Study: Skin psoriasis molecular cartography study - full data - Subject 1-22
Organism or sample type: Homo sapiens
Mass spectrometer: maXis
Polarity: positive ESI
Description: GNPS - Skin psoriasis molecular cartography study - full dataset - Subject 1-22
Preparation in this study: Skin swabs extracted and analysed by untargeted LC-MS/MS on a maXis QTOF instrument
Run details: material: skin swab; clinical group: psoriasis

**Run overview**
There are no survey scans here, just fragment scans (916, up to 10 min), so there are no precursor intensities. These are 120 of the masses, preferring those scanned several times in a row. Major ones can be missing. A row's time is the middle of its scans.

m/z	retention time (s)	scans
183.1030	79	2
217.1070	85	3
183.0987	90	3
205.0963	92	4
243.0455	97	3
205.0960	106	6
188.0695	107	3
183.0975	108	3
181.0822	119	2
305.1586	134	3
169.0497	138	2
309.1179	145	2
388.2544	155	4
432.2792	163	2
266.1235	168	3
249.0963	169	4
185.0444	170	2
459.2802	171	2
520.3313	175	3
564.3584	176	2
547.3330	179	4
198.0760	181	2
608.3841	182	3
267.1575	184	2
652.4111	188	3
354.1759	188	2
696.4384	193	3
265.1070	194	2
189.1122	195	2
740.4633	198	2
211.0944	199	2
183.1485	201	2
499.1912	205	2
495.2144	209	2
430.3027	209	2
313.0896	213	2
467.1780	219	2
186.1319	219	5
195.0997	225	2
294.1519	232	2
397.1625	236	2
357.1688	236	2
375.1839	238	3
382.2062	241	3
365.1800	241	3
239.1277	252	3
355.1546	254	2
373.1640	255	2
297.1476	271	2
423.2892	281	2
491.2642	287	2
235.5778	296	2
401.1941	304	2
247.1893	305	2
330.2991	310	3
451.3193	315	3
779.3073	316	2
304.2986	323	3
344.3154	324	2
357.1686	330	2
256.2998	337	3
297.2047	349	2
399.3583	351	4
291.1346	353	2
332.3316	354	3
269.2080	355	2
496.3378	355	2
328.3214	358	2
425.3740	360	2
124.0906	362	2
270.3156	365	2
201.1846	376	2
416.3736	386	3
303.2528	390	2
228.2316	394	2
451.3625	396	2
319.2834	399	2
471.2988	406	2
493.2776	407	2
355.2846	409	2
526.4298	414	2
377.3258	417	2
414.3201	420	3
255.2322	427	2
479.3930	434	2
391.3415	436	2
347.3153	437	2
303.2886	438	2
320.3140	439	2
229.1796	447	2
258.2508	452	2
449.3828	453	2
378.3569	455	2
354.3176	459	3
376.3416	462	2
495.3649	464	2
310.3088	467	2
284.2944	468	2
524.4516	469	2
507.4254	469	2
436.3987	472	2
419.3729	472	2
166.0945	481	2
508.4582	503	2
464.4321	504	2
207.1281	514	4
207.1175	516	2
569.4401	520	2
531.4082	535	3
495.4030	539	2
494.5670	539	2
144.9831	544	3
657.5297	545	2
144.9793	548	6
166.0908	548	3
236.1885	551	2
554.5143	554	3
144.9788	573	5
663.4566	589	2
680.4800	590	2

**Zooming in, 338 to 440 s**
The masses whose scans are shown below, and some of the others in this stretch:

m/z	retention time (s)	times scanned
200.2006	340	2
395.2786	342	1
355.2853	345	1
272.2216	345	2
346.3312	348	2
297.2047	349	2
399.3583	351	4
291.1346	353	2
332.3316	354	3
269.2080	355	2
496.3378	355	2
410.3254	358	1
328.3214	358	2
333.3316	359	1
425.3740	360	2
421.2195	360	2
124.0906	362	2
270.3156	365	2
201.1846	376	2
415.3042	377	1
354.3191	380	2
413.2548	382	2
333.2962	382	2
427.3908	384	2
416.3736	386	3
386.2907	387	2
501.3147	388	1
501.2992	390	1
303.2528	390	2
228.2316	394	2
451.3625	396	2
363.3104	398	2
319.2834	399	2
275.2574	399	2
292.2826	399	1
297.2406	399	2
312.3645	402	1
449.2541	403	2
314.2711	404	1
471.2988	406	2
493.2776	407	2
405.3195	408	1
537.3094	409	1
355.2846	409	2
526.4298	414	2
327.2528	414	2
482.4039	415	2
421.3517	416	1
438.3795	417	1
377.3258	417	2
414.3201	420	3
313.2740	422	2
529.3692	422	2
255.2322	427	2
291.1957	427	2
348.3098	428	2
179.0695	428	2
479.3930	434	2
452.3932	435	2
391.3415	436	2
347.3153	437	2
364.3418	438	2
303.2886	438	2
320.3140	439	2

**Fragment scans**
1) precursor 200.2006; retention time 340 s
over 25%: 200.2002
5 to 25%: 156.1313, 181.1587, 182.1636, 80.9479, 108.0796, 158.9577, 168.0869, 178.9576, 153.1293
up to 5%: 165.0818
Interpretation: Best ion formula, uncertain: C12H26NO+.

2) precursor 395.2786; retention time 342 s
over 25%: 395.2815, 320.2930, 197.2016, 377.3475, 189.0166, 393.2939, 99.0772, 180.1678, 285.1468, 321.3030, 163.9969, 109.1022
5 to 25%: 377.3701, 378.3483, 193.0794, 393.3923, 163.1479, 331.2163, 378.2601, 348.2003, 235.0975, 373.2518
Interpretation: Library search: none. Formula: undetermined. By mass alone: 163.1479 C12H19+, 109.1022 C8H13+.

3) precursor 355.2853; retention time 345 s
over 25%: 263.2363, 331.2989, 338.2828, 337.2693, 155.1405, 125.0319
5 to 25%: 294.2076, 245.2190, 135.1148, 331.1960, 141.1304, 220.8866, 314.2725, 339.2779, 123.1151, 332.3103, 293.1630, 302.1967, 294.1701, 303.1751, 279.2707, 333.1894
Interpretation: A weak lead: MG 18:2, C21H38O4, [M+H]+. Much of the strong signal is not assigned to this ion.

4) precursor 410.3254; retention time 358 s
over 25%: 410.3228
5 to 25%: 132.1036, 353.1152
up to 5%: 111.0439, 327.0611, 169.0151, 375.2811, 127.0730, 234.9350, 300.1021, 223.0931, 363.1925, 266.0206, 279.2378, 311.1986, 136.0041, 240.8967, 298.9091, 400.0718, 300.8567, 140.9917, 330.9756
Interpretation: Best ion formula, uncertain: C24H44NO4+. This scan alone may not settle the call.

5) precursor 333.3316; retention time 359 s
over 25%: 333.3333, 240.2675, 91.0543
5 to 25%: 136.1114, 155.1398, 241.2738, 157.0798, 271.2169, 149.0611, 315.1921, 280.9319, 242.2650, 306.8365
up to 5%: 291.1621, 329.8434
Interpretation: Best ion formula, uncertain: C23H42N+. What was isolated is the M+1 isotope of that ion. (p = 0.78)

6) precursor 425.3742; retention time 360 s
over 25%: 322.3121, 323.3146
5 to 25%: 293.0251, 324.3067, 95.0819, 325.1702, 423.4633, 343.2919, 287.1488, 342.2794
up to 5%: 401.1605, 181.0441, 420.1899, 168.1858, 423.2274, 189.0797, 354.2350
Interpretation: Tentatively CCCCCCCCC=CCCCCCCCC(=O)NCCC[N+](C)(C)CC(=O)[O-] or a related isomer (C25H48N2O3, [M+H]+). This scan alone may not settle the call. (p = 0.52).
Peaks: 322.3121: C21H40NO+

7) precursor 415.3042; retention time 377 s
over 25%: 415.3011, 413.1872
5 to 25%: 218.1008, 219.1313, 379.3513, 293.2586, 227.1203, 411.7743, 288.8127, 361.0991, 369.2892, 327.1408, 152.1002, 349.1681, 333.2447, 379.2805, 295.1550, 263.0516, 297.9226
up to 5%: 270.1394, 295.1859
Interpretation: Best ion formula, uncertain: C21H44NaO6+. This ion alone may not settle the call. Much of the strong signal is not assigned to this ion.

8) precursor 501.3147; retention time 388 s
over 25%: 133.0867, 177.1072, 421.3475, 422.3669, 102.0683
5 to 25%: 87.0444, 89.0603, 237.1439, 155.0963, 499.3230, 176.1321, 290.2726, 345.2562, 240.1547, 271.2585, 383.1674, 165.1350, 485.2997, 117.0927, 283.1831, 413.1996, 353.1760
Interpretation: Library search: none. Formula: undetermined. Losses from the precursor: HPO3 to 421.3475. By mass alone: 89.0603 C4H9O2+, 87.0444 C4H7O2+. Commonly read as 89.0603 (polyethylene glycol unit), though other structures fit.

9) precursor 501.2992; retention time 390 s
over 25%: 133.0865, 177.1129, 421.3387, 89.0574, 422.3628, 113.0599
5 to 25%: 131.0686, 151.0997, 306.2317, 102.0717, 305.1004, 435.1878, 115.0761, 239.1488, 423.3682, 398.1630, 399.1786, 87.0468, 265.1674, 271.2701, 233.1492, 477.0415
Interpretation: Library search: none. Formula: undetermined. By mass alone: 133.0865 C6H13O3+, 115.0761 C6H11O2+. Commonly read as 133.0865 (polyethylene glycol unit), though other structures fit.

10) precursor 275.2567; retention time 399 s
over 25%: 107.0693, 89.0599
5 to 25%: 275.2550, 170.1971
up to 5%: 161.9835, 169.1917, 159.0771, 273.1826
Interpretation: Likely 2-(2-dodecoxyethoxy)ethanol, CCCCCCCCCCCCOCCOCCO or a close isomer (C16H34O3, [M+H]+). (p = 0.78). Class: Organooxygen compounds.
Peaks: 107.0693: C4H11O3+; 275.2550: C16H35O3+ precursor

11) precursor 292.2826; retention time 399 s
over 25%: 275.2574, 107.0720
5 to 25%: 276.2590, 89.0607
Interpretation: Appears at about the same time as scan 10, and the two masses fit one molecule, C16H34O3, as [M+H]+ there and [M+NH4]+ here. The ion is then C16H38NO3+.
Peaks: 275.2574: C16H35O3+ (loss of NH3)
Possible structures for C16H34O3 [M+NH4]+ (probability): 2-(2-dodecoxyethoxy)ethanol, CCCCCCCCCCCCOCCOCCO, p=0.38; 2-[2-(10-methylundecoxy)ethoxy]ethanol, CC(C)CCCCCCCCCOCCOCCO, p=0.03; none of these, p=0.59

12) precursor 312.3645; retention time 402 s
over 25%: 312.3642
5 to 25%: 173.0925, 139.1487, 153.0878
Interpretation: Best ion formula, uncertain: C21H46N+. This scan alone may not settle the call.

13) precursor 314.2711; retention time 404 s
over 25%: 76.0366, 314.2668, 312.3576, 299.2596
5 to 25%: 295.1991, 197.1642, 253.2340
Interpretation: Best ion formula, uncertain: C18H36NO3+. This scan alone may not settle the call.

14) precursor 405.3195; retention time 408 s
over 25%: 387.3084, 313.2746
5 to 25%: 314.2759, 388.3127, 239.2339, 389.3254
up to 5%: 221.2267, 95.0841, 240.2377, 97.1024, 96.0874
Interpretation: C22H45O6+; most likely C22H44O6 as [M+H]+. No structure assigned. (p = 0.98). Class: Glycerolipids.
Peaks: 221.2267: C16H29+; 313.2746: C19H37O3+ (loss of C3H8O3); 387.3084: C22H43O5+ (loss of H2O)
Possible structures for C22H44O6 [M+H]+ (probability): [3-(2,3-dihydroxypropoxy)-2-hydroxypropyl] hexadecanoate, CCCCCCCCCCCCCCCC(=O)OCC(O)COCC(O)CO, p=0.45; none of these, p=0.55

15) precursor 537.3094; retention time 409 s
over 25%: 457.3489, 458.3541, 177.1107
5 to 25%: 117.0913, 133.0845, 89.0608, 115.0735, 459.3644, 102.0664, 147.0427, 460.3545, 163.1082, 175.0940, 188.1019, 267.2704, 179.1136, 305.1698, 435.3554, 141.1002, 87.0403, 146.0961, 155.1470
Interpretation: Tentatively CCCCCCCCCCCCCCOCCOCCOCCOCCOCCOS(=O)(=O)O or a related isomer (C24H50O9S, [M+Na]+). This scan alone may not settle the call. (p = 0.58).
Peaks: 89.0608: C4H9O2+; 117.0913: C6H13O2+; 177.1107: C8H17O4+; 457.3489: C24H50NaO6+ (loss of SO3)

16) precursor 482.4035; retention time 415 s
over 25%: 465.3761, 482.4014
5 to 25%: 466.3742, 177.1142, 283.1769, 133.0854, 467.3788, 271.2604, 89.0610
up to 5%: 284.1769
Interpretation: Composition C25H56NO7+; not identified further. (p = 0.94). Class: Organooxygen compounds.
Peaks: 283.1769: C12H27O7+; 465.3761: C25H53O7+ (loss of NH3); 466.3742: C24H52NO7+ (loss of CH4); 482.4014: C25H56NO7+ precursor

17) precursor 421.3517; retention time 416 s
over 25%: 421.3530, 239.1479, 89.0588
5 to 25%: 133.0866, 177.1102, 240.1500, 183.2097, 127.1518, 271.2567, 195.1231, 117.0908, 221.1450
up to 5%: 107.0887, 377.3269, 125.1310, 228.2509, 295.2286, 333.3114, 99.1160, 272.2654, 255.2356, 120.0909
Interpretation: C23H49O6+; most likely C23H48O6 as [M+H]+. No structure assigned. (p = 0.93). Class: Organooxygen compounds.
Peaks: 99.1160: C7H15+; 117.0908: C6H13O2+; 183.2097: C13H27+; 195.1231: C8H19O5+; 239.1479: C10H23O6+; 377.3269: C21H45O5+ (loss of C2H4O); 421.3530: C23H49O6+ precursor
Possible structures for C23H48O6 [M+H]+ (probability): 2-[2-[2-[2-(2-tridecoxyethoxy)ethoxy]ethoxy]ethoxy]ethanol, CCCCCCCCCCCCCOCCOCCOCCOCCOCCO, p=0.46; CC(C)CC(C)CC(C)CC(C)COCCOCCOCCOCCOCCO, p=0.04; CC(C)CC(C)CCCC(C)CCOCCOCCOCCOCCOCCO, p=0.03; none of these, p=0.47

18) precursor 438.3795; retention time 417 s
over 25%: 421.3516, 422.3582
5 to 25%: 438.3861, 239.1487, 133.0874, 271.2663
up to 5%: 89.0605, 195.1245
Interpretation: Comes out with scan 17, and the two masses fit one molecule, C23H48O6, as [M+H]+ there and [M+NH4]+ here. That would make the ion C23H52NO6+.
Peaks: 239.1487: C10H23O6+; 421.3516: C23H49O6+ (loss of NH3)
Possible structures for C23H48O6 [M+NH4]+ (probability): 2-[2-[2-[2-(2-tridecoxyethoxy)ethoxy]ethoxy]ethoxy]ethanol, CCCCCCCCCCCCCOCCOCCOCCOCCOCCO, p=0.37; CCCCCCCCCCC(C)COCCOCCOCCOCCOCCO (in silico), p=0.03; none of these, p=0.60

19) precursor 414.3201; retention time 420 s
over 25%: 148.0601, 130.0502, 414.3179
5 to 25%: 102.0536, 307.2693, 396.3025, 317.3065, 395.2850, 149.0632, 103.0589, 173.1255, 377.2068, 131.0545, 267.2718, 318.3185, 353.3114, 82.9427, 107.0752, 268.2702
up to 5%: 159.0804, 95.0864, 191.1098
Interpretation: Likely Glu-C18:0, CCCCCCCCCCCCCCCCCC(=O)NC(CCC(=O)O)C(=O)O or a close isomer (C23H43NO5, [M+H]+). (p = 0.84). Class: Carboxylic acids and derivatives.
Peaks: 95.0864: C7H11+; 130.0502: C5H8NO3+; 148.0601: C5H10NO4+; 159.0804: C11H11O+; 317.3065: C19H41O3+ (loss of C4H3NO2); 414.3179: C23H44NO5+ precursor

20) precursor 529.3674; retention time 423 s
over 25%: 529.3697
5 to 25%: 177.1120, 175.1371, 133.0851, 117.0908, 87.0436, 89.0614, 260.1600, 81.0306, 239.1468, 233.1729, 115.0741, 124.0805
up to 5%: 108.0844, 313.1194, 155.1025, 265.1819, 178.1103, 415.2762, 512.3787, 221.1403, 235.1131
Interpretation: Best ion formula, uncertain: C27H54NaO8+. This ion alone may not settle the call.

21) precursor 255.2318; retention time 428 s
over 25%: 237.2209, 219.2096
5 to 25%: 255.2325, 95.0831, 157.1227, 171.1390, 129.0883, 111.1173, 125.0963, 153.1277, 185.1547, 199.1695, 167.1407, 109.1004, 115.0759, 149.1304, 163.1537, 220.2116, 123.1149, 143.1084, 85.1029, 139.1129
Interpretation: Composition C16H31O2+; not identified further. (p = 1.00).
Peaks: 109.1004: C8H13+; 111.1173: C8H15+; 115.0759: C6H11O2+; 125.0963: C8H13O+; 153.1277: C10H17O+; 157.1227: C9H17O2+ (loss of C7H14); 171.1390: C10H19O2+ (loss of C6H12); 185.1547: C11H21O2+ (loss of C5H10); 199.1695: C12H23O2+ (loss of C4H8); 219.2096: C16H27+ (loss of 2 H2O); 237.2209: C16H29O+ (loss of H2O); 255.2325: C16H31O2+ precursor

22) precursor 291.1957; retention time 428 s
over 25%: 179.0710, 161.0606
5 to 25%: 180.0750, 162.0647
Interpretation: Best structure, with high confidence: Octinoxate, CCCCC(CC)COC(=O)C=Cc1ccc(OC)cc1 (C18H26O3, [M+H]+). (p = 1.00). Class: Cinnamic acids and derivatives.
Peaks: 161.0606: C10H9O2+ (piece *C(=O)C=Cc1ccc(OC)cc1); 179.0710: C10H11O3+ (piece *OC(=O)C=Cc1ccc(OC)cc1)
Possible structures for C18H26O3 [M+H]+ (probability): Octinoxate, CCCCC(CC)COC(=O)C=Cc1ccc(OC)cc1, p=1.00; none of these, p=0.00

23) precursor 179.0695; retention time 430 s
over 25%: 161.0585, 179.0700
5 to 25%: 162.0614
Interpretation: Composition C10H11O3+; not identified further. (p = 1.00). Class: Cinnamic acids and derivatives. Possibly formed in the source.
Peaks: 161.0585: C10H9O2+ (loss of H2O); 179.0700: C10H11O3+ precursor

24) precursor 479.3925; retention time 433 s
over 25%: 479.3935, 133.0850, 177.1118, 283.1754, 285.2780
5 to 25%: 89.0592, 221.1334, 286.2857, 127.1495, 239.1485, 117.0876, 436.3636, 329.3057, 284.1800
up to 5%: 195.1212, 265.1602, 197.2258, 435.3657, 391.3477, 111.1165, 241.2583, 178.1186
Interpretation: C26H55O7+; most likely C26H54O7 as [M+H]+. No structure assigned. (p = 0.97). Class: Organooxygen compounds.
Peaks: 111.1165: C8H15+; 195.1212: C8H19O5+; 197.2258: C14H29+; 239.1485: C10H23O6+; 283.1754: C12H27O7+; 285.2780: C18H37O2+; 329.3057: C20H41O3+; 435.3657: C24H51O6+ (loss of C2H4O); 479.3935: C26H55O7+ precursor
Possible structures for C26H54O7 [M+H]+ (probability): 3,6,9,12,15,18-Hexaoxadotriacontan-1-ol, CCCCCCCCCCCCCCOCCOCCOCCOCCOCCOCCO, p=0.47; none of these, p=0.53

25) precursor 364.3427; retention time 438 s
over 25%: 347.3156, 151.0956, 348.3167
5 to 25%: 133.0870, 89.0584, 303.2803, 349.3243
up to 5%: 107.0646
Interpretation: C20H46NO4+; most likely C20H42O4 as [M+NH4]+. No structure assigned. (p = 0.96). Class: Organooxygen compounds.
Peaks: 151.0956: C6H15O4+; 347.3156: C20H43O4+ (loss of NH3)
Possible structures for C20H42O4 [M+NH4]+ (probability): 2-[2-(2-tetradecoxyethoxy)ethoxy]ethanol, CCCCCCCCCCCCCCOCCOCCOCCO, p=0.47; none of these, p=0.53

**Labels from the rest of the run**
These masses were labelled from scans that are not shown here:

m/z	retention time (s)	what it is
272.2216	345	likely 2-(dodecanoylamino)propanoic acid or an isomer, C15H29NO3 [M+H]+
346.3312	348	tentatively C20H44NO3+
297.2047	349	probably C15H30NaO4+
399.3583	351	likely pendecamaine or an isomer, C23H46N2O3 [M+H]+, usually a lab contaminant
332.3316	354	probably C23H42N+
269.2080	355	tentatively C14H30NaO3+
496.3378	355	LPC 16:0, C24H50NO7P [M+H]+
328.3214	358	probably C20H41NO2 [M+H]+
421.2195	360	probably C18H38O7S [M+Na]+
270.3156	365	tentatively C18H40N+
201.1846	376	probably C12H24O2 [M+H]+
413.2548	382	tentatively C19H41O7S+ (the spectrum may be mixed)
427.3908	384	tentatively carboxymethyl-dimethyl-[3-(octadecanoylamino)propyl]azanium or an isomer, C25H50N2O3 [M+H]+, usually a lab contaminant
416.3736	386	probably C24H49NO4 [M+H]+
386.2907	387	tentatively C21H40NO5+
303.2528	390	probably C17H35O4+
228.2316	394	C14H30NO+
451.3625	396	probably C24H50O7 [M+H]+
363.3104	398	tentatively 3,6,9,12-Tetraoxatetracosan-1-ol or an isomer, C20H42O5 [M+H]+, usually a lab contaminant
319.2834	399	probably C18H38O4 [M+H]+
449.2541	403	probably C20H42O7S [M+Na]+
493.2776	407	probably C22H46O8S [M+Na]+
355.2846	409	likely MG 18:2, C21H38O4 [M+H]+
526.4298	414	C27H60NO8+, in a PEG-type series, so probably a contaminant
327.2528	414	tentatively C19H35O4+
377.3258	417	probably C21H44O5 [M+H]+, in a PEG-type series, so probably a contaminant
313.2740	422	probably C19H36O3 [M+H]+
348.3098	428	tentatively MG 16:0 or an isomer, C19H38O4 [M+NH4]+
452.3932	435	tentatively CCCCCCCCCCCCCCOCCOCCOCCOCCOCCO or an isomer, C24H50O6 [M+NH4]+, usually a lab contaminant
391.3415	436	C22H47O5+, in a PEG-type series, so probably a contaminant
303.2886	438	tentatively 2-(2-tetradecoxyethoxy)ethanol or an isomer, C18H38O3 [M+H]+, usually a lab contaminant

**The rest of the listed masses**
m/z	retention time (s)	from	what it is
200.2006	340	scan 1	tentatively C12H26NO+
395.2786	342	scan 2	no label
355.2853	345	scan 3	tentatively MG 18:2, C21H38O4 [M+H]+ (the spectrum may be mixed)
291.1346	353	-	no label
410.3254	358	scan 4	tentatively C24H44NO4+
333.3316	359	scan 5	perhaps an isotope peak of C23H42N+
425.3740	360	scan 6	tentatively CCCCCCCCC=CCCCCCCCC(=O)NCCC[N+](C)(C)CC(=O)[O-] or an isomer, C25H48N2O3 [M+H]+, usually a lab contaminant
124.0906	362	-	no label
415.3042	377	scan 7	tentatively C21H44NaO6+ (the spectrum may be mixed)
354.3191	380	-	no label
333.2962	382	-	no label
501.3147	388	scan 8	no label
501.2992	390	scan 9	no label
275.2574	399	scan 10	likely 2-(2-dodecoxyethoxy)ethanol or an isomer, C16H34O3 [M+H]+, usually a lab contaminant
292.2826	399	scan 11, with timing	probably [M+NH4]+ of the molecule that gives 275.2574 (likely 2-(2-dodecoxyethoxy)ethanol or an isomer), usually a lab contaminant
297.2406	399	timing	probably [M+Na]+ of the molecule that gives 275.2574 (likely 2-(2-dodecoxyethoxy)ethanol or an isomer), usually a lab contaminant
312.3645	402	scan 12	tentatively C21H46N+
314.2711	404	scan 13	tentatively C18H36NO3+
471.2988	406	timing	probably [M+H]+ of the molecule that gives 493.2776 (C22H46O8S)
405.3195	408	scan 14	probably C22H44O6 [M+H]+
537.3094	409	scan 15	tentatively CCCCCCCCCCCCCCOCCOCCOCCOCCOCCOS(=O)(=O)O or an isomer, C24H50O9S [M+Na]+, usually a lab contaminant
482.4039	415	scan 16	C25H56NO7+, in a PEG-type series, so probably a contaminant
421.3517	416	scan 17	probably C23H48O6 [M+H]+, in a PEG-type series, so probably a contaminant
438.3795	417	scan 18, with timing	probably [M+NH4]+ of the molecule that gives 421.3517 (C23H48O6), in a PEG-type series, so probably a contaminant
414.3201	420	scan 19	likely Glu-C18:0 or an isomer, C23H43NO5 [M+H]+
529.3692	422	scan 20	tentatively C27H54NaO8+
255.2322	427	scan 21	C16H31O2+
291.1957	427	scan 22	Octinoxate, C18H26O3 [M+H]+, usually a lab contaminant
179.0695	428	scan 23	C10H11O3+
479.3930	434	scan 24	probably C26H54O7 [M+H]+, in a PEG-type series, so probably a contaminant
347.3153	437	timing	probably [M+H]+ of the molecule that gives 364.3418 (C20H42O4)
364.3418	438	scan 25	probably C20H42O4 [M+NH4]+
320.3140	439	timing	probably [M+NH4]+ of the molecule that gives 303.2886 (tentatively 2-(2-tetradecoxyethoxy)ethanol or an isomer), usually a lab contaminant

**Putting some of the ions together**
- At 399 s, 3 masses probably come from one molecule, likely 2-(2-dodecoxyethoxy)ethanol or an isomer (C16H34O3), usually a lab contaminant: 275.2574 [M+H]+, 297.2406 [M+Na]+ and 292.2826 [M+NH4]+.
- At 407 s, 2 masses probably come from one molecule, C22H46O8S: 493.2776 [M+Na]+ and 471.2988 [M+H]+.
- At 416 s, 2 masses probably come from one molecule, C23H48O6, in a PEG-type series, so probably a contaminant: 421.3517 [M+H]+ and 438.3795 [M+NH4]+.
- At 438 s, 2 masses probably come from one molecule, C20H42O4: 364.3418 [M+NH4]+ and 347.3153 [M+H]+.
- At 438 s, 2 masses probably come from one molecule, tentatively 2-(2-tetradecoxyethoxy)ethanol or an isomer (C18H38O3), usually a lab contaminant: 303.2886 [M+H]+ and 320.3140 [M+NH4]+.